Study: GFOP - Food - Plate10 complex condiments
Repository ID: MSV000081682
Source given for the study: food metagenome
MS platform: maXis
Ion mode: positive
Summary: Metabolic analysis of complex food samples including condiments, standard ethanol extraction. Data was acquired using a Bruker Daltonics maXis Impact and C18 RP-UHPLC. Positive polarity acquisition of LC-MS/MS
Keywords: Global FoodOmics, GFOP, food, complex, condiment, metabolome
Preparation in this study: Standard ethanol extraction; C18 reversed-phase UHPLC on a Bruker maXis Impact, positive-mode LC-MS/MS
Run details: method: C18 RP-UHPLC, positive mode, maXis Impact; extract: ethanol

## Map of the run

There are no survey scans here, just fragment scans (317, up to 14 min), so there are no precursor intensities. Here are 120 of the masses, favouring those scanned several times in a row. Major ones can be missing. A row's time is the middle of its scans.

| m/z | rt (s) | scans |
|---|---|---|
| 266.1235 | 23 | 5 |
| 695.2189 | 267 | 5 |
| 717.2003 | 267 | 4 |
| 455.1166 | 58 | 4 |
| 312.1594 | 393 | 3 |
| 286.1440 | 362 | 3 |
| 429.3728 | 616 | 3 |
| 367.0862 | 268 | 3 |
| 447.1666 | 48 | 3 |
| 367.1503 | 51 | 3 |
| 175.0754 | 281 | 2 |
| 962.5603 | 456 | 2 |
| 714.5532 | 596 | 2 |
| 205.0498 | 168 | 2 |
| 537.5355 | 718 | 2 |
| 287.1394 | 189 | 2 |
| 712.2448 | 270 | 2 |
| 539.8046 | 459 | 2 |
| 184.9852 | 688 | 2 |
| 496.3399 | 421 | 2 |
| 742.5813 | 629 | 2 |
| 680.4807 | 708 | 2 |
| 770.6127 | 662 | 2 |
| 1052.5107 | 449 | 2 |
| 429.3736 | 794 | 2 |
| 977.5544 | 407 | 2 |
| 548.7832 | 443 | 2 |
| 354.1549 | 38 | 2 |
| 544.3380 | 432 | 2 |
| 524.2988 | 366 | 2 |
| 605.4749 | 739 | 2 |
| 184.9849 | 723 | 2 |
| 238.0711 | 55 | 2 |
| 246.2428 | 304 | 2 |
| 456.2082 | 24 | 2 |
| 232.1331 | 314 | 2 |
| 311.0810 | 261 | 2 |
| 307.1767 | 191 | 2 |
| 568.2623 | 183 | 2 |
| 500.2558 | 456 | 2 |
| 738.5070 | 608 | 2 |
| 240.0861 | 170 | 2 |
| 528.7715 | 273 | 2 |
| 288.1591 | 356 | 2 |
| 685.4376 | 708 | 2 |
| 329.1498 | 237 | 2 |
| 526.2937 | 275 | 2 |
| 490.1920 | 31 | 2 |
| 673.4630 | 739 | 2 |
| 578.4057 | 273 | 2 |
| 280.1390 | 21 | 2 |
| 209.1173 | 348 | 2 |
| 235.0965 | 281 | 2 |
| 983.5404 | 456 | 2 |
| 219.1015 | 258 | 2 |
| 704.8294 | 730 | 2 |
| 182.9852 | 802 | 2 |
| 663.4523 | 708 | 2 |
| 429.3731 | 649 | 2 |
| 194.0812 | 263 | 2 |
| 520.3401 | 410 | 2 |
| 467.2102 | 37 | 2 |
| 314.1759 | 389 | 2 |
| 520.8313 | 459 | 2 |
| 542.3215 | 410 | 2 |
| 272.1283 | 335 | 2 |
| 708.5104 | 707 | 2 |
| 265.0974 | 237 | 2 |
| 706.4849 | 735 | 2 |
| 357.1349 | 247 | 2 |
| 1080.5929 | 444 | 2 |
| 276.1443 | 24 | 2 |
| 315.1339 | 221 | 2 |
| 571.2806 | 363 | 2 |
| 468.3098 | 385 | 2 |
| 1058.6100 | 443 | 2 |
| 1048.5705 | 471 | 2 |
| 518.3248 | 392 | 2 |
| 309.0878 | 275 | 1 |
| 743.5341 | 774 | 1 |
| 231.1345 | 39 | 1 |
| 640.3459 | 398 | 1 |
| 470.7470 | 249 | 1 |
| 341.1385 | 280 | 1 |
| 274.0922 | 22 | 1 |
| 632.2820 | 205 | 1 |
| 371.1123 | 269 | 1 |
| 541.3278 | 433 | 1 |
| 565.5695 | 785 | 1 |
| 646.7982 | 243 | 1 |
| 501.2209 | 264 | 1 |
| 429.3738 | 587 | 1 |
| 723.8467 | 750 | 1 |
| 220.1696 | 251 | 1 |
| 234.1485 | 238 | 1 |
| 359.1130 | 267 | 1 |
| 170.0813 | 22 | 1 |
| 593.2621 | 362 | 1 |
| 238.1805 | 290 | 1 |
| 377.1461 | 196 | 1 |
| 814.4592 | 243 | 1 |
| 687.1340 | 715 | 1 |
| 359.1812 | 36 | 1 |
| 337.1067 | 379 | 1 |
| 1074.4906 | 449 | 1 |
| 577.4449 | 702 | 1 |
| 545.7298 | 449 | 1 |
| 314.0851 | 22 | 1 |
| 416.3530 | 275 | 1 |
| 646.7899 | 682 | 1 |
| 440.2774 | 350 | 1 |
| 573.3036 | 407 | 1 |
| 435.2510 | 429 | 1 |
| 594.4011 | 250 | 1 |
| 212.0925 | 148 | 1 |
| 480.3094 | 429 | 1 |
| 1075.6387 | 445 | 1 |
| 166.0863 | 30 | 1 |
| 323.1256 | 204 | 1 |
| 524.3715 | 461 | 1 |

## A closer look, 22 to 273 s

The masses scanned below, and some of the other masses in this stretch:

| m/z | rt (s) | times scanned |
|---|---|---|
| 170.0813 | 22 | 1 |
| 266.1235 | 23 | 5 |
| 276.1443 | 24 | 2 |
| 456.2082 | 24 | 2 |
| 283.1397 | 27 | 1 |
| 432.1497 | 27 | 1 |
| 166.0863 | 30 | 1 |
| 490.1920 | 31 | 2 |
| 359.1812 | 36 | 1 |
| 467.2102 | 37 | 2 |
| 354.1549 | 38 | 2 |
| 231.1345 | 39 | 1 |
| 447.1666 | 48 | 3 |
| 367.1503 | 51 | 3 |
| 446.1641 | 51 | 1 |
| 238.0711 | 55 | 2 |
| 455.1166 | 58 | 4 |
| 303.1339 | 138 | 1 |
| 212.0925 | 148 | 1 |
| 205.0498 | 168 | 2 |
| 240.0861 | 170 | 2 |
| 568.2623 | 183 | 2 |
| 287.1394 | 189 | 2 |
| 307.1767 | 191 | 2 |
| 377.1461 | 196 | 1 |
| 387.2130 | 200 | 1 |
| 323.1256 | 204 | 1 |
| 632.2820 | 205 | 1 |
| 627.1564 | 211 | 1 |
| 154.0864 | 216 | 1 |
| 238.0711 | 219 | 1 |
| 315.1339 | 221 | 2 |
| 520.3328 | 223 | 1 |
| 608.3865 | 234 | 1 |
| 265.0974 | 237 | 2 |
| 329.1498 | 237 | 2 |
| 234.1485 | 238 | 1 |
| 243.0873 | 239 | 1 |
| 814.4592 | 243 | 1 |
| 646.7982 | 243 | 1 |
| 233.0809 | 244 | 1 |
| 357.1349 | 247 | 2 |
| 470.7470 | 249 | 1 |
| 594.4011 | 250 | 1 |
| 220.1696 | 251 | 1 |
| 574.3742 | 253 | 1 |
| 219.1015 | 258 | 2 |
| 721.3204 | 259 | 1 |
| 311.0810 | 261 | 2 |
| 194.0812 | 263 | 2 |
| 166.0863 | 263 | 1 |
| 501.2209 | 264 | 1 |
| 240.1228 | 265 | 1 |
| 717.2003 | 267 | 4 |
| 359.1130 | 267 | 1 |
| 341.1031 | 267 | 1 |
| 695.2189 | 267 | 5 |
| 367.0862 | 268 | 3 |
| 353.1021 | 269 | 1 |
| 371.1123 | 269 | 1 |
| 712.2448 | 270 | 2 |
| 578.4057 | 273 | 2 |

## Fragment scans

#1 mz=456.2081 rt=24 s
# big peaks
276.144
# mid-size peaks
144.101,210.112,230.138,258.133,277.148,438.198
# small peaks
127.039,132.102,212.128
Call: C18H34NO12+; most likely C18H33NO12 as [M+H]+. No structure assigned. Confidence 0.98.
Candidates for C18H33NO12 [M+H]+, with the chance of each:
- CC(C)CC(NCC1(O)OCC(O)C(OC2OC(CO)C(O)C(O)C2O)C1O)C(=O)O, p=23%
- CC(C)CC(NCC1(O)OC(CO)C(OC2OC(CO)C(O)C(O)C2O)C1O)C(=O)O, p=13%
- something else, p=64%
Peak assignments:
- 438.198: C18H32NO11+
- 276.144: C12H22NO6+
- 258.133: C12H20NO5+
- 230.138: C11H20NO4+
- 212.128: C11H18NO3+
- 210.112: C11H16NO3+
- 144.101: C7H14NO2+
- 132.102: C6H14NO2+
- 127.039: C6H7O3+

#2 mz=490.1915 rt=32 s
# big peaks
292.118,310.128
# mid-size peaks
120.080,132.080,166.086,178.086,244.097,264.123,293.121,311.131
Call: C21H32NO12+; most likely C21H31NO12 as [M+H]+. No structure assigned. Confidence 0.99.
Candidates for C21H31NO12 [M+H]+, with the chance of each:
- O=C(O)C(Cc1ccccc1)NCC1(O)OCC(O)C(OC2OC(CO)C(O)C(O)C2O)C1O, p=24%
- O=C(O)C(Cc1ccccc1)NCC1(O)OC(CO)C(OC2OC(CO)C(O)C(O)C2O)C1O (in silico), p=6%
- something else, p=70%
Peak assignments:
- 310.128: C15H20NO6+
- 292.118: C15H18NO5+
- 264.123: C14H18NO4+
- 244.097: C14H14NO3+
- 178.086: C10H12NO2+
- 166.086: C9H12NO2+
- 132.080: C9H10N+
- 120.080: C8H10N+

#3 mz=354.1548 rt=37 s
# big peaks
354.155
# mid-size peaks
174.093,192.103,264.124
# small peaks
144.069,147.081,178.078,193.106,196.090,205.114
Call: C17H24NO7+; most likely C17H23NO7 as [M+H]+. No structure assigned. Confidence 0.70.
Peak assignments:
- 354.155: C17H24NO7+ precursor
- 264.124: C14H18NO4+
- 192.103: C11H14NO2+
- 147.081: C10H11O+

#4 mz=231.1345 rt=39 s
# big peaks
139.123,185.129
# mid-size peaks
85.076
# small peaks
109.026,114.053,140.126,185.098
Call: [M+H]+ of C10H18N2O4; best candidate, uncertain: CC(C)C(NN1CCCC1C(=O)O)C(=O)O. Confidence 0.69.
Candidates for C10H18N2O4 [M+H]+, with the chance of each:
- CC(C)C(NN1CCCC1C(=O)O)C(=O)O, p=69%
- 2-(1-carboxybutyldiazenyl)pentanoic acid, CCCC(N=NC(CCC)C(=O)O)C(=O)O, p=6%
- something else, p=25%
Peak assignments:
- 185.129: C9H17N2O2+
- 139.123: C8H15N2+
- 85.076: C4H9N2+

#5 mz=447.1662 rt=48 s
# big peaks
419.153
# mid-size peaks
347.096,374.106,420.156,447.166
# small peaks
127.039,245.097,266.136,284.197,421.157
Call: C17H29NNaO11+; most likely C17H29NO11 as [M+Na]+. No structure assigned. What was isolated is the M+1 isotope of that ion. Confidence 0.86.

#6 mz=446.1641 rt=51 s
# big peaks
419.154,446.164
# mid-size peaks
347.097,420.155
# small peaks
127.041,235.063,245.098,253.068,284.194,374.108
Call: C17H29NNaO11+; most likely C17H29NO11 as [M+Na]+. No structure assigned. Confidence 0.96. Class: Organooxygen compounds.
Candidates for C17H29NO11 [M+Na]+, with the chance of each:
- Neolinustatin, CCC(C)(C#N)OC1OC(COC2OC(CO)C(O)C(O)C2O)C(O)C(O)C1O, p=36%
- CCC(C)(C#N)OC1OC(C(O)C2OC(CO)C(O)C(O)C2O)C(O)C(O)C1O, p=7%
- something else, p=57%
Peak assignments:
- 446.164: C17H29NNaO11+ precursor
- 419.154: C16H28NaO11+
- 347.097: C14H19O10+
- 253.068: C10H14NaO6+

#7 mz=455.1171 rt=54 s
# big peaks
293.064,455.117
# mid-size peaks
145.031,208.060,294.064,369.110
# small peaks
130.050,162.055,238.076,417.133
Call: Ion formula probably C18H24NaO12+. A better scan would help confirm this.

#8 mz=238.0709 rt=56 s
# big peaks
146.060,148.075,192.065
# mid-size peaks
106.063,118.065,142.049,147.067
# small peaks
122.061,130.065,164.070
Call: C11H12NO5+; most likely C11H11NO5 as [M+H]+. No structure assigned. Confidence 0.97.
Candidates for C11H11NO5 [M+H]+, with the chance of each:
- O=C(O)CC1=C(c2ccoc2)CNC1C(=O)O, p=11%
- something else, p=89%
Peak assignments:
- 192.065: C10H10NO3+
- 164.070: C9H10NO2+
- 148.075: C9H10NO+
- 147.067: C9H9NO+•
- 146.060: C9H8NO+
- 142.049: C6H8NO3+
- 130.065: C9H8N+
- 118.065: C8H8N+

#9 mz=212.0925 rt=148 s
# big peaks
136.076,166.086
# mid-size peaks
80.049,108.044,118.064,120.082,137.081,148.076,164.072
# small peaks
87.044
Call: C10H14NO4+; most likely C10H13NO4 as [M+H]+. No structure assigned. Confidence 0.96.
Candidates for C10H13NO4 [M+H]+, with the chance of each:
- 4-[2-formyl-5-(hydroxymethyl)pyrrol-1-yl]butanoic acid, O=Cc1ccc(CO)n1CCCC(=O)O, p=33%
- 2-[2-formyl-5-(hydroxymethyl)pyrrol-1-yl]butanoic acid, CCC(C(=O)O)n1c(C=O)ccc1CO, p=4%
- something else, p=63%
Peak assignments:
- 166.086: C9H12NO2+
- 164.072: C9H10NO2+
- 148.076: C9H10NO+
- 136.076: C8H10NO+
- 120.082: C8H10N+
- 108.044: C6H6NO+
- 87.044: C4H7O2+
- 80.049: C5H6N+

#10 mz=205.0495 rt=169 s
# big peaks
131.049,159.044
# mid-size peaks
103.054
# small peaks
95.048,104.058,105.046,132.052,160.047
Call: C11H9O4+; most likely C11H8O4 as [M+H]+. No structure assigned. Confidence 0.98.
Candidates for C11H8O4 [M+H]+, with the chance of each:
- 2-(2-oxochromen-8-yl)acetic acid, O=C(O)Cc1cccc2ccc(=O)oc12, p=35%
- 2-(1-oxoisochromen-3-yl)acetic acid, O=C(O)Cc1cc2ccccc2c(=O)o1, p=4%
- Spirodilactone, O=C1CCC2(O1)OC(=O)c1ccccc12, p=3%
- something else, p=58%
Peak assignments:
- 159.044: C10H7O2+
- 131.049: C9H7O+
- 103.054: C8H7+

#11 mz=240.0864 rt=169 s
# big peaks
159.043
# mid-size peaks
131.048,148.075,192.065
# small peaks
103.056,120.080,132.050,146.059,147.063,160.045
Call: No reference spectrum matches. Ranked ion formulas (unconfirmed): C11H14NO5+ 0.73. The first would be C11H13NO5 as [M+H]+. Under C11H14NO5+: assigned ions: 192.065 C10H10NO3+, 159.043 C10H7O2+, 148.075 C9H10NO+.

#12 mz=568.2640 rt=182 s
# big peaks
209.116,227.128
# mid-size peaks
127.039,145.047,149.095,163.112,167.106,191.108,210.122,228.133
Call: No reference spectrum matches. No confident formula. Fragments with one fitting formula: 163.112 C11H15O+, 127.039 C6H7O3+.

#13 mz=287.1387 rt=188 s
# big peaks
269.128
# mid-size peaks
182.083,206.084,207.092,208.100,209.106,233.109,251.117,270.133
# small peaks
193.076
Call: C16H19N2O3+; most likely C16H18N2O3 as [M+H]+. No structure assigned. Confidence 1.00.
Candidates for C16H18N2O3 [M+H]+, with the chance of each:
- 5-(9H-pyrido[3,4-b]indol-1-yl)pentane-1,2,5-triol, OCC(O)CCC(O)c1nccc2c1[nH]c1ccccc12 (in silico), p=7%
- CC(C(O)CO)C(O)c1nccc2c1[nH]c1ccccc12 (in silico), p=5%
- OCC(O)C(O)CCc1nccc2c1[nH]c1ccccc12 (in silico), p=3%
- something else, p=85%
Peak assignments:
- 269.128: C16H17N2O2+
- 251.117: C16H15N2O+
- 208.100: C14H12N2+•
- 207.092: C14H11N2+
- 206.084: C14H10N2+•
- 193.076: C13H9N2+
- 182.083: C12H10N2+•

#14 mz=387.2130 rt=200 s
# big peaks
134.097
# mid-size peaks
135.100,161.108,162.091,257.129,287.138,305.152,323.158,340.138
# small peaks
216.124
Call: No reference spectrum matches. No confident formula. Fragments with one fitting formula: 134.097 C9H12N+.

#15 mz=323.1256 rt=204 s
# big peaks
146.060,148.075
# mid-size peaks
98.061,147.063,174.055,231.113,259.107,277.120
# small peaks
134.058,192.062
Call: C15H19N2O6+; most likely C15H18N2O6 as [M+H]+. No structure assigned. Confidence 0.92.
Peak assignments:
- 277.120: C14H17N2O4+
- 259.107: C14H15N2O3+
- 231.113: C13H15N2O2+
- 174.055: C10H8NO2+
- 148.075: C9H10NO+
- 146.060: C9H8NO+
- 98.061: C5H8NO+

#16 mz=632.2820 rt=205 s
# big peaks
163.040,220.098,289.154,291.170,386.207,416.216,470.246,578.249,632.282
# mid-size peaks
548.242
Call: C31H42N3O11+; most likely C31H41N3O11 as [M+H]+. No structure assigned. Confidence 0.94.
Candidates for C31H41N3O11 [M+H]+, with the chance of each:
- O=C(C=Cc1ccc(O)c(O)c1)NCCCN(CCCCNCC(=O)C(O)C(O)C(O)CO)C(=O)C=Cc1ccc(O)c(O)c1 (in silico), p=14%
- something else, p=86%
Peak assignments:
- 632.282: C31H42N3O11+ precursor
- 578.249: C31H36N3O8+
- 470.246: C29H32N3O3+
- 416.216: C19H32N2O8+•
- 386.207: C21H28N3O4+
- 291.170: C16H23N2O3+
- 289.154: C16H21N2O3+

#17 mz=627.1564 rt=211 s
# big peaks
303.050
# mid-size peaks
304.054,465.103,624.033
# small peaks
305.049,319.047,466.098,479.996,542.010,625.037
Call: Ion formula C27H31O17+; adduct and structure open. Confidence 0.99.
Candidates, with the chance of each:
- Delphinidin 3,5-diglucoside, OCC1OC(Oc2cc3c(OC4OC(CO)C(O)C(O)C4O)cc(O)cc3[o+]c2-c2cc(O)c(O)c(O)c2)C(O)C(O)C1O as [M]+, p=18%
- q-Gal-glu, O=c1c(OC2OC(CO)C(O)C(O)C2O)c(-c2ccc(O)c(O)c2)oc2cc(OC3OC(CO)C(O)C(O)C3O)cc(O)c12 as [M+H]+, p=8%
- something else, p=74%
Peak assignments:
- 465.103: C21H21O12+
- 303.050: C15H11O7+

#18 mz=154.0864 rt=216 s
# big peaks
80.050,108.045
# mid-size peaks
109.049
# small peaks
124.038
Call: C8H12NO2+; most likely C8H11NO2 as [M+H]+. No structure assigned. Confidence 0.93.
Peak assignments:
- 108.045: C6H6NO+
- 80.050: C5H6N+

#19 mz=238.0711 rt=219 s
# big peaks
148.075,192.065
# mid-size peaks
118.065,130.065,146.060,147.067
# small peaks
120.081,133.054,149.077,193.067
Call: C11H12NO5+; most likely C11H11NO5 as [M+H]+. No structure assigned. Confidence 0.98.
Peak assignments:
- 192.065: C10H10NO3+
- 148.075: C9H10NO+
- 147.067: C9H9NO+•
- 146.060: C9H8NO+
- 130.065: C9H8N+
- 120.081: C8H10N+
- 118.065: C8H8N+

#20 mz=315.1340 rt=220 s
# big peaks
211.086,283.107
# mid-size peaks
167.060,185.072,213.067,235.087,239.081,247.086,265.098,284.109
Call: C17H19N2O4+; most likely C17H18N2O4 as [M+H]+. No structure assigned. Confidence 0.99.
Candidates for C17H18N2O4 [M+H]+, with the chance of each:
- COC(CC(=O)c1nccc2c1[nH]c1ccccc12)C(O)CO (in silico), p=13%
- something else, p=87%
Peak assignments:
- 283.107: C16H15N2O3+
- 265.098: C16H13N2O2+
- 247.086: C16H11N2O+
- 239.081: C14H11N2O2+
- 235.087: C15H11N2O+
- 211.086: C13H11N2O+
- 185.072: C11H9N2O+
- 167.060: C11H7N2+

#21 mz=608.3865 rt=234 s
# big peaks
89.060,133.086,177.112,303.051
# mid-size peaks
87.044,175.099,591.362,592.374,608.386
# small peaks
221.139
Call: Tentative: HO-PEG13-OH (C26H54O14, [M+NH4]+), OCCOCCOCCOCCOCCOCCOCCOCCOCCOCCOCCOCCOCCO, or a close isomer.
Peak assignments:
- 608.386: C26H58NO14+ precursor
- 221.139: C10H21O5+
- 177.112: C8H17O4+
- 133.086: C6H13O3+
- 89.060: C4H9O2+
- 87.044: C4H7O2+

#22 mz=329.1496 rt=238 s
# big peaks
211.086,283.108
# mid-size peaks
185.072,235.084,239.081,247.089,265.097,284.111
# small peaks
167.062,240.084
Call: C18H21N2O4+; most likely C18H20N2O4 as [M+H]+. No structure assigned. Confidence 0.99. Class: Harmala alkaloids.
Candidates for C18H20N2O4 [M+H]+, with the chance of each:
- CCOC(CC(=O)c1nccc2c1[nH]c1ccccc12)C(O)CO (in silico), p=12%
- something else, p=88%
Peak assignments:
- 283.108: C16H15N2O3+
- 265.097: C16H13N2O2+
- 239.081: C14H11N2O2+
- 235.084: C12H13NO4+•
- 185.072: C11H9N2O+

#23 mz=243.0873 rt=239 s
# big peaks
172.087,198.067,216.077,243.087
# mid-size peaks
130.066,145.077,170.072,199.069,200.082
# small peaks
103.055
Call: Neutral formula C12H10N4O2 ([M+H]+); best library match lumichrome, SMILES Cc1cc2nc3[nH]c(=O)[nH]c(=O)c3nc2cc1C.
Peak assignments:
- 243.087: C12H11N4O2+ precursor
- 216.077: C11H10N3O2+
- 200.082: C11H10N3O+
- 198.067: C11H8N3O+
- 172.087: C10H10N3+
- 170.072: C10H8N3+
- 145.077: C9H9N2+

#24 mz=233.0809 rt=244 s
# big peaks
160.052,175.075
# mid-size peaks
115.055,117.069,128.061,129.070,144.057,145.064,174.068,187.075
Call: C13H13O4+; most likely C13H12O4 as [M+H]+. No structure assigned. Confidence 0.93.
Peak assignments:
- 187.075: C12H11O2+
- 175.075: C11H11O2+
- 174.068: C11H10O2+•
- 160.052: C10H8O2+•
- 145.064: C10H9O+
- 144.057: C10H8O+•
- 129.070: C10H9+
- 128.061: C10H8+•
- 117.069: C9H9+
- 115.055: C9H7+

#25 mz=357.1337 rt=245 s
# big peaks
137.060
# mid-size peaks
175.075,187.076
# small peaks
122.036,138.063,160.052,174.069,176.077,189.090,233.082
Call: [M+H]+ of C20H20O6; best candidate, uncertain: Conidendrin, COc1cc(C2c3cc(O)c(OC)cc3CC3C(=O)OCC32)ccc1O. Confidence 0.66.
Candidates, with the chance of each:
- Conidendrin, COc1cc(C2c3cc(O)c(OC)cc3CC3C(=O)OCC32)ccc1O as [M+H]+, p=66%
- Nortrachelogenin, COc1cc(CC2COC(=O)C2(O)Cc2ccc(O)c(OC)c2)ccc1O as [M+H-H2O]+, p=7%
- something else, p=27%
Peak assignments:
- 233.082: C13H13O4+
- 187.076: C12H11O2+
- 175.075: C11H11O2+
- 137.060: C8H9O2+

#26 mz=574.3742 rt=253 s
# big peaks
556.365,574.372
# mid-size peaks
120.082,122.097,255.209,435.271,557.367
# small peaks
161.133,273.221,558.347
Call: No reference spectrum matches. No confident formula. Losses from the precursor: H2O to 556.365. Fragments with one fitting formula: 161.133 C12H17+, 122.097 C8H12N+.

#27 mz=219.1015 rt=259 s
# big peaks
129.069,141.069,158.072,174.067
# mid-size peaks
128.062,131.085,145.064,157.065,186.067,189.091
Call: Ion formula C13H15O3+; adduct and structure open. Confidence 1.00.
Peak assignments:
- 189.091: C12H13O2+
- 186.067: C12H10O2+•
- 174.067: C11H10O2+•
- 158.072: C11H10O+•
- 157.065: C11H9O+
- 145.064: C10H9O+
- 141.069: C11H9+
- 131.085: C10H11+
- 129.069: C10H9+
- 128.062: C10H8+•

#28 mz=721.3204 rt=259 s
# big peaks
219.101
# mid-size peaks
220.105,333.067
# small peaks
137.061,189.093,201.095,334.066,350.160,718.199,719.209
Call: Ion formula probably C40H49O12+. Confidence 0.72.
Peak assignments:
- 219.101: C13H15O3+

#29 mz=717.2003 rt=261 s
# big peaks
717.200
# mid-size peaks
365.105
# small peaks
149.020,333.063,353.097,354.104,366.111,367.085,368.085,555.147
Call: [M+Na]+ of C32H38O17; a weak lead is O=C(c1ccc2c(c1)OCO2)C1COC(c2ccc3c(c2)OCO3)C1COC1OC(CO)C(OC2OC(CO)C(O)C(O)C2O)C(O)C1O or something close to it. Confidence 0.51.
Candidates for C32H38O17 [M+Na]+, with the chance of each:
- O=C(c1ccc2c(c1)OCO2)C1COC(c2ccc3c(c2)OCO3)C1COC1OC(CO)C(OC2OC(CO)C(O)C(O)C2O)C(O)C1O, p=20%
- O=C(c1ccc2c(c1)OCO2)C1COC(c2ccc3c(c2)OCO3)C1COC1OC(CO)C(O)C(O)C1OC1OC(CO)C(O)C(O)C1O, p=9%
- O=C(c1ccc2c(c1)OCO2)C1COC(c2ccc3c(c2)OCO3)C1COC1OC(COC2OC(CO)C(O)C(O)C2O)C(O)C(O)C1O (in silico), p=3%
- something else, p=68%
Peak assignments:
- 717.200: C32H38NaO17+ precursor
- 555.147: C26H28NaO12+
- 367.085: C11H20NaO12+
- 365.105: C12H22NaO11+

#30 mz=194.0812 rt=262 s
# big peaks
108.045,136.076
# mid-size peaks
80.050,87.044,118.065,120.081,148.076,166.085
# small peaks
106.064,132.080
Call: Ion formula C10H12NO3+; adduct and structure open. Confidence 0.99.
Peak assignments:
- 166.085: C9H12NO2+
- 148.076: C9H10NO+
- 136.076: C8H10NO+
- 132.080: C9H10N+
- 120.081: C8H10N+
- 118.065: C8H8N+
- 108.045: C6H6NO+
- 106.064: C7H8N+
- 87.044: C4H7O2+
- 80.050: C5H6N+

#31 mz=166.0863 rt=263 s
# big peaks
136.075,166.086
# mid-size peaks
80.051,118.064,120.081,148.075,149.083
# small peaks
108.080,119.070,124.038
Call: Ion formula C9H12NO2+; adduct and structure open. May be an in-source fragment. Confidence 0.96.
Peak assignments:
- 166.086: C9H12NO2+ precursor
- 149.083: C9H11NO+•
- 136.075: C8H10NO+
- 124.038: C6H6NO2+
- 120.081: C8H10N+
- 108.080: C7H10N+

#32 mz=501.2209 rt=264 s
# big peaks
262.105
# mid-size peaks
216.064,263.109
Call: Ion formula C24H34N2NaO8+; adduct and structure open. Confidence 0.98.
Peak assignments:
- 262.105: C12H17NNaO4+
- 216.064: C10H11NNaO3+

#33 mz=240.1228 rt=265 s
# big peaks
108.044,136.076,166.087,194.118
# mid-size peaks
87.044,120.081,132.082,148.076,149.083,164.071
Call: C12H18NO4+; most likely C12H17NO4 as [M+H]+. No structure assigned. Confidence 0.99.
Peak assignments:
- 194.118: C11H16NO2+
- 166.087: C9H12NO2+
- 164.071: C9H10NO2+
- 149.083: C9H11NO+•
- 148.076: C9H10NO+
- 136.076: C8H10NO+
- 120.081: C8H10N+
- 108.044: C6H6NO+
- 87.044: C4H7O2+

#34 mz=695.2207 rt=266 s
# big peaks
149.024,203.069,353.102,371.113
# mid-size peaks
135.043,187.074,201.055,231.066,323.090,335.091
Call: Elutes with scan 29, and the two masses fit one molecule, C32H38O17, as [M+Na]+ there and [M+H]+ here. [M+H]+ of C32H38O17; a weak lead is O=C(c1ccc2c(c1)OCO2)C1COC(c2ccc3c(c2)OCO3)C1COC1OC(CO)C(OC2OC(CO)C(O)C(O)C2O)C(O)C1O or something close to it. Confidence 0.52.
Peak assignments:
- 371.113: C20H19O7+
- 353.102: C20H17O6+
- 335.091: C20H15O5+
- 323.090: C19H15O5+
- 231.066: C13H11O4+
- 201.055: C12H9O3+
- 149.024: C8H5O3+
- 135.043: C8H7O2+

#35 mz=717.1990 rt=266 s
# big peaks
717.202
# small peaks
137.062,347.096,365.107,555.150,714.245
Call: Ion formula probably C32H38NaO17+. Confidence 0.90.
Candidates for C32H38O17 [M+Na]+, with the chance of each:
- Neocuscutoside C, OCC1OC(OCC2OC(Oc3cc4c(cc3C3OCC5C(c6ccc7c(c6)OCO7)OCC35)OCO4)C(O)C(O)C2O)C(O)C(O)C1O, p=11%
- Sesaminol glucosyl-(1->2)-glucoside, OCC1OC(OC2C(Oc3cc4c(cc3C3OCC5C(c6ccc7c(c6)OCO7)OCC35)OCO4)OC(CO)C(O)C2O)C(O)C(O)C1O, p=5%
- O=C(c1ccc2c(c1)OCO2)C1COC(c2ccc3c(c2)OCO3)C1COC1OC(CO)C(O)C(O)C1OC1OC(CO)C(O)C(O)C1O, p=5%
- something else, p=79%
Peak assignments:
- 717.202: C32H38NaO17+ precursor
- 555.150: C28H27O12+
- 365.107: C14H21O11+

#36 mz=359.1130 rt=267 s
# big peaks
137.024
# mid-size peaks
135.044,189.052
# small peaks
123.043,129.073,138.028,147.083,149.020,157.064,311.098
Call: Ion formula probably C19H19O7+. Confidence 0.75.
Peak assignments:
- 157.064: C11H9O+
- 137.024: C7H5O3+
- 135.044: C8H7O2+
- 123.043: C7H7O2+

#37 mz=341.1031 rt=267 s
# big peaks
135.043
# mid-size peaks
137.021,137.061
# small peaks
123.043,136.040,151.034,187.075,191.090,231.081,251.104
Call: Ion formula probably C19H17O6+. Another ion of the same compound would help confirm this.

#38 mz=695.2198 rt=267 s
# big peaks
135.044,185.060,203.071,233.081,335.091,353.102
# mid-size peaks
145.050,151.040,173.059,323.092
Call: Elutes with scan 29, and the two masses fit one molecule, C32H38O17, as [M+Na]+ there and [M+H]+ here. That would make the ion C32H39O17+.
Candidates for C32H38O17 [M+H]+, with the chance of each:
- Neocuscutoside C, OCC1OC(OCC2OC(Oc3cc4c(cc3C3OCC5C(c6ccc7c(c6)OCO7)OCC35)OCO4)C(O)C(O)C2O)C(O)C(O)C1O, p=20%
- Sesaminol glucosyl-(1->2)-glucoside, OCC1OC(OC2C(Oc3cc4c(cc3C3OCC5C(c6ccc7c(c6)OCO7)OCC35)OCO4)OC(CO)C(O)C2O)C(O)C(O)C1O, p=16%
- OCC1OC(OC2C(CO)OC(Oc3cc4c(cc3C3OCC5C(c6ccc7c(c6)OCO7)OCC35)OCO4)C(O)C2O)C(O)C(O)C1O, p=7%
- OCC1OC(OC2C(O)C(CO)OC(Oc3cc4c(cc3C3OCC5C(c6ccc7c(c6)OCO7)OCC35)OCO4)C2O)C(O)C(O)C1O, p=4%
- something else, p=53%
Peak assignments:
- 353.102: C20H17O6+
- 335.091: C20H15O5+
- 323.092: C19H15O5+
- 233.081: C13H13O4+
- 203.071: C12H11O3+
- 185.060: C12H9O2+
- 173.059: C11H9O2+
- 151.040: C8H7O3+
- 145.050: C6H9O4+
- 135.044: C8H7O2+

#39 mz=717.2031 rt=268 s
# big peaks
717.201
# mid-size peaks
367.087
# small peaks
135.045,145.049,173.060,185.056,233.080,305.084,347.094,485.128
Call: Ion formula probably C32H38NaO17+. A better scan would help confirm this. Confidence 0.87.
Candidates for C32H38O17 [M+Na]+, with the chance of each:
- Neocuscutoside C, OCC1OC(OCC2OC(Oc3cc4c(cc3C3OCC5C(c6ccc7c(c6)OCO7)OCC35)OCO4)C(O)C(O)C2O)C(O)C(O)C1O, p=9%
- Sesaminol glucosyl-(1->2)-glucoside, OCC1OC(OC2C(Oc3cc4c(cc3C3OCC5C(c6ccc7c(c6)OCO7)OCC35)OCO4)OC(CO)C(O)C2O)C(O)C(O)C1O, p=4%
- O=C(c1ccc2c(c1)OCO2)C1COC(c2ccc3c(c2)OCO3)C1COC1OC(CO)C(O)C(O)C1OC1OC(CO)C(O)C(O)C1O, p=4%
- something else, p=83%
Peak assignments:
- 717.201: C32H38NaO17+ precursor
- 367.087: C13H19O12+
- 347.094: C12H20NaO10+
- 305.084: C10H18NaO9+
- 233.080: C13H13O4+
- 173.060: C11H9O2+
- 145.049: C6H9O4+
- 135.045: C8H7O2+

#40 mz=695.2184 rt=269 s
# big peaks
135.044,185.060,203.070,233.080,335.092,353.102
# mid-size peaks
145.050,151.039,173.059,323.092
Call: Comes out with scan 29, and the two masses fit one molecule, C32H38O17, as [M+Na]+ there and [M+H]+ here. So this ion is probably C32H39O17+.
Candidates for C32H38O17 [M+H]+, with the chance of each:
- Neocuscutoside C, OCC1OC(OCC2OC(Oc3cc4c(cc3C3OCC5C(c6ccc7c(c6)OCO7)OCC35)OCO4)C(O)C(O)C2O)C(O)C(O)C1O, p=20%
- Sesaminol glucosyl-(1->2)-glucoside, OCC1OC(OC2C(Oc3cc4c(cc3C3OCC5C(c6ccc7c(c6)OCO7)OCC35)OCO4)OC(CO)C(O)C2O)C(O)C(O)C1O, p=16%
- OCC1OC(OC2C(CO)OC(Oc3cc4c(cc3C3OCC5C(c6ccc7c(c6)OCO7)OCC35)OCO4)C(O)C2O)C(O)C(O)C1O, p=7%
- OCC1OC(OC2C(O)C(CO)OC(Oc3cc4c(cc3C3OCC5C(c6ccc7c(c6)OCO7)OCC35)OCO4)C2O)C(O)C(O)C1O, p=4%
- something else, p=53%
Peak assignments:
- 353.102: C20H17O6+
- 335.092: C20H15O5+
- 323.092: C19H15O5+
- 233.080: C13H13O4+
- 203.070: C12H11O3+
- 185.060: C12H9O2+
- 173.059: C11H9O2+
- 151.039: C8H7O3+
- 145.050: C6H9O4+
- 135.044: C8H7O2+

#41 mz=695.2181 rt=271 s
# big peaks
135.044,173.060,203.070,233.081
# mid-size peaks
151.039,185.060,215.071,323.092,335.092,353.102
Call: Elutes with scan 29, and together they fit one molecule, C32H38O17, as [M+Na]+ there and [M+H]+ here. So this ion is probably C32H39O17+.
Candidates for C32H38O17 [M+H]+, with the chance of each:
- Neocuscutoside C, OCC1OC(OCC2OC(Oc3cc4c(cc3C3OCC5C(c6ccc7c(c6)OCO7)OCC35)OCO4)C(O)C(O)C2O)C(O)C(O)C1O, p=20%
- Sesaminol glucosyl-(1->2)-glucoside, OCC1OC(OC2C(Oc3cc4c(cc3C3OCC5C(c6ccc7c(c6)OCO7)OCC35)OCO4)OC(CO)C(O)C2O)C(O)C(O)C1O, p=16%
- OCC1OC(OC2C(CO)OC(Oc3cc4c(cc3C3OCC5C(c6ccc7c(c6)OCO7)OCC35)OCO4)C(O)C2O)C(O)C(O)C1O, p=7%
- OCC1OC(OC2C(O)C(CO)OC(Oc3cc4c(cc3C3OCC5C(c6ccc7c(c6)OCO7)OCC35)OCO4)C2O)C(O)C(O)C1O, p=4%
- something else, p=53%
Peak assignments:
- 353.102: C20H17O6+
- 335.092: C20H15O5+
- 323.092: C19H15O5+
- 233.081: C13H13O4+
- 215.071: C13H11O3+
- 203.070: C12H11O3+
- 185.060: C12H9O2+
- 173.060: C11H9O2+
- 151.039: C8H7O3+
- 135.044: C8H7O2+

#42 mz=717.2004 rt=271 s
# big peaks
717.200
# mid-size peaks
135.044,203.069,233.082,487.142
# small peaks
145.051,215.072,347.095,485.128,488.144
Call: C32H38NaO17+; most likely C32H38O17 as [M+Na]+. No structure assigned. Confidence 0.96. Class: Lignan glycosides.
Candidates for C32H38O17 [M+Na]+, with the chance of each:
- Neocuscutoside C, OCC1OC(OCC2OC(Oc3cc4c(cc3C3OCC5C(c6ccc7c(c6)OCO7)OCC35)OCO4)C(O)C(O)C2O)C(O)C(O)C1O, p=8%
- Sesaminol glucosyl-(1->2)-glucoside, OCC1OC(OC2C(Oc3cc4c(cc3C3OCC5C(c6ccc7c(c6)OCO7)OCC35)OCO4)OC(CO)C(O)C2O)C(O)C(O)C1O, p=7%
- OCC1OC(OC2C(CO)OC(Oc3cc4c(cc3C3OCC5C(c6ccc7c(c6)OCO7)OCC35)OCO4)C(O)C2O)C(O)C(O)C1O, p=5%
- OCC1OC(OC2C(O)C(CO)OC(Oc3cc4c(cc3C3OCC5C(c6ccc7c(c6)OCO7)OCC35)OCO4)C2O)C(O)C(O)C1O, p=4%
- O=C(c1ccc2c(c1)OCO2)C1COC(c2ccc3c(c2)OCO3)C1COC1OC(CO)C(OC2OC(CO)C(O)C(O)C2O)C(O)C1O, p=3%
- something else, p=73%
Peak assignments:
- 717.200: C32H38NaO17+ precursor
- 487.142: C19H28NaO13+
- 347.095: C12H20NaO10+
- 233.082: C13H13O4+
- 203.069: C10H12NaO3+
- 135.044: C8H7O2+

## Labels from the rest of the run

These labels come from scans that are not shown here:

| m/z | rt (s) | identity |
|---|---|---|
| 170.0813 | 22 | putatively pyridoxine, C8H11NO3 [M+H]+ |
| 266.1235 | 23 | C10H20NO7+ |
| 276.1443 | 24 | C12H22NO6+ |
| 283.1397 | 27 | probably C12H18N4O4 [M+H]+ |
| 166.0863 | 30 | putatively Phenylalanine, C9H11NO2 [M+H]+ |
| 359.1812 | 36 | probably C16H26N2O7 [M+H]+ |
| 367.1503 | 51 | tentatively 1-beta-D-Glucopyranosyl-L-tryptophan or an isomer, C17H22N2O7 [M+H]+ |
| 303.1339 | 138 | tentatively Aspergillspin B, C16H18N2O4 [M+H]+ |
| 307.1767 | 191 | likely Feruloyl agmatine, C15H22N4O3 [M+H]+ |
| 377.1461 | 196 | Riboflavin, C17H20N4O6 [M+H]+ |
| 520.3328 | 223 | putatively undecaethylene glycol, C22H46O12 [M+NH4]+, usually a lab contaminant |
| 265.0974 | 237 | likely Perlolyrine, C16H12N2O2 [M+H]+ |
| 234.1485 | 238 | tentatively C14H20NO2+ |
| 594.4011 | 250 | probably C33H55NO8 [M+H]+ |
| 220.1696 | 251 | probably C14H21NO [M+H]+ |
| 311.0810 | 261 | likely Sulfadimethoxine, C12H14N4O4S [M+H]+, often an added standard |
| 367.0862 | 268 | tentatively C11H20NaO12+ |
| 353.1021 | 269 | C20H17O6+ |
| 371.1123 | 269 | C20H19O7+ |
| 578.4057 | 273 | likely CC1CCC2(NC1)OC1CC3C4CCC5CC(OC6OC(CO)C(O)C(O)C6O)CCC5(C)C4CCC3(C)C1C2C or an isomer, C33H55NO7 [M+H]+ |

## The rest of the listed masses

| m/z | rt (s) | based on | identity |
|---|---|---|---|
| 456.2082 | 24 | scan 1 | probably C18H33NO12 [M+H]+ |
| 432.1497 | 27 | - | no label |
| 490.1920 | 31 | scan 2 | probably C21H31NO12 [M+H]+ |
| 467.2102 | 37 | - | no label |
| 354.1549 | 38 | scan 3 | probably C17H23NO7 [M+H]+ |
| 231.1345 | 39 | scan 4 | tentatively CC(C)C(NN1CCCC1C(=O)O)C(=O)O, C10H18N2O4 [M+H]+ |
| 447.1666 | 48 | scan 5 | perhaps an isotope peak of C17H29NNaO11+ |
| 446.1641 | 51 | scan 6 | probably C17H29NO11 [M+Na]+ |
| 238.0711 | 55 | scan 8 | probably C11H11NO5 [M+H]+ |
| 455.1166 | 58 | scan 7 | tentatively C18H24NaO12+ |
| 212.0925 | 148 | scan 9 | probably C10H13NO4 [M+H]+ |
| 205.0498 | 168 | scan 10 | probably C11H8O4 [M+H]+ |
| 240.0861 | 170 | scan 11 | no label |
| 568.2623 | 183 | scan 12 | no label |
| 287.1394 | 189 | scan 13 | probably C16H18N2O3 [M+H]+ |
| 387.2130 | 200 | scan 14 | no label |
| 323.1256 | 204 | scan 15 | probably C15H18N2O6 [M+H]+ |
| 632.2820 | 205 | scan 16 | probably C31H41N3O11 [M+H]+ |
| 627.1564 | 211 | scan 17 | C27H31O17+ |
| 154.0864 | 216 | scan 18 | probably C8H11NO2 [M+H]+ |
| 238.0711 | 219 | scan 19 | probably C11H11NO5 [M+H]+ |
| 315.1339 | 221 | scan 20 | probably C17H18N2O4 [M+H]+ |
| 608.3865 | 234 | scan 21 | tentatively HO-PEG13-OH or an isomer, C26H54O14 [M+NH4]+, usually a lab contaminant |
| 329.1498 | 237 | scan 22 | probably C18H20N2O4 [M+H]+ |
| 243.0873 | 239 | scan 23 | putatively lumichrome, C12H10N4O2 [M+H]+ |
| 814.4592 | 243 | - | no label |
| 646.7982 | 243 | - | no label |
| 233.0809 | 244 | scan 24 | probably C13H12O4 [M+H]+ |
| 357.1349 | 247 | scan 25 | tentatively Conidendrin, C20H20O6 [M+H]+ |
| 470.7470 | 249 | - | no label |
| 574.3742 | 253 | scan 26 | no label |
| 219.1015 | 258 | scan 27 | C13H15O3+ |
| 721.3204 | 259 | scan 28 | tentatively C40H49O12+ |
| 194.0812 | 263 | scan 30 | C10H12NO3+ |
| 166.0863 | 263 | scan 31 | probably C9H12NO2+ |
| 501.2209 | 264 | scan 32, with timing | probably [2M+Na]+ of the molecule that gives 240.1228 (C12H17NO4) |
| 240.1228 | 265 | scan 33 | probably C12H17NO4 [M+H]+ |
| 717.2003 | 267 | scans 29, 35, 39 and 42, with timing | probably [M+Na]+ of the molecule that gives 695.2189 (C32H38O17) |
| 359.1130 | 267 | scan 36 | tentatively C19H19O7+ |
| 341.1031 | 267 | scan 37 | tentatively C19H17O6+ |
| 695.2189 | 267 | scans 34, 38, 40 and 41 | tentatively O=C(c1ccc2c(c1)OCO2)C1COC(c2ccc3c(c2)OCO3)C1COC1OC(CO)C(OC2OC(CO)C(O)C(O)C2O)C(O)C1O or an isomer, C32H38O17 [M+H]+ |
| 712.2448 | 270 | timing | probably [M+NH4]+ of the molecule that gives 695.2189 (C32H38O17) |

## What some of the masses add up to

- At 265 s, 2 masses probably come from one molecule, C12H17NO4: 240.1228 [M+H]+ and 501.2209 [2M+Na]+.
- At 267 s, 3 masses probably come from one molecule, tentatively O=C(c1ccc2c(c1)OCO2)C1COC(c2ccc3c(c2)OCO3)C1COC1OC(CO)C(OC2OC(CO)C(O)C(O)C2O)C(O)C1O or an isomer (C32H38O17): 695.2189 [M+H]+, 717.2003 [M+Na]+ and 712.2448 [M+NH4]+.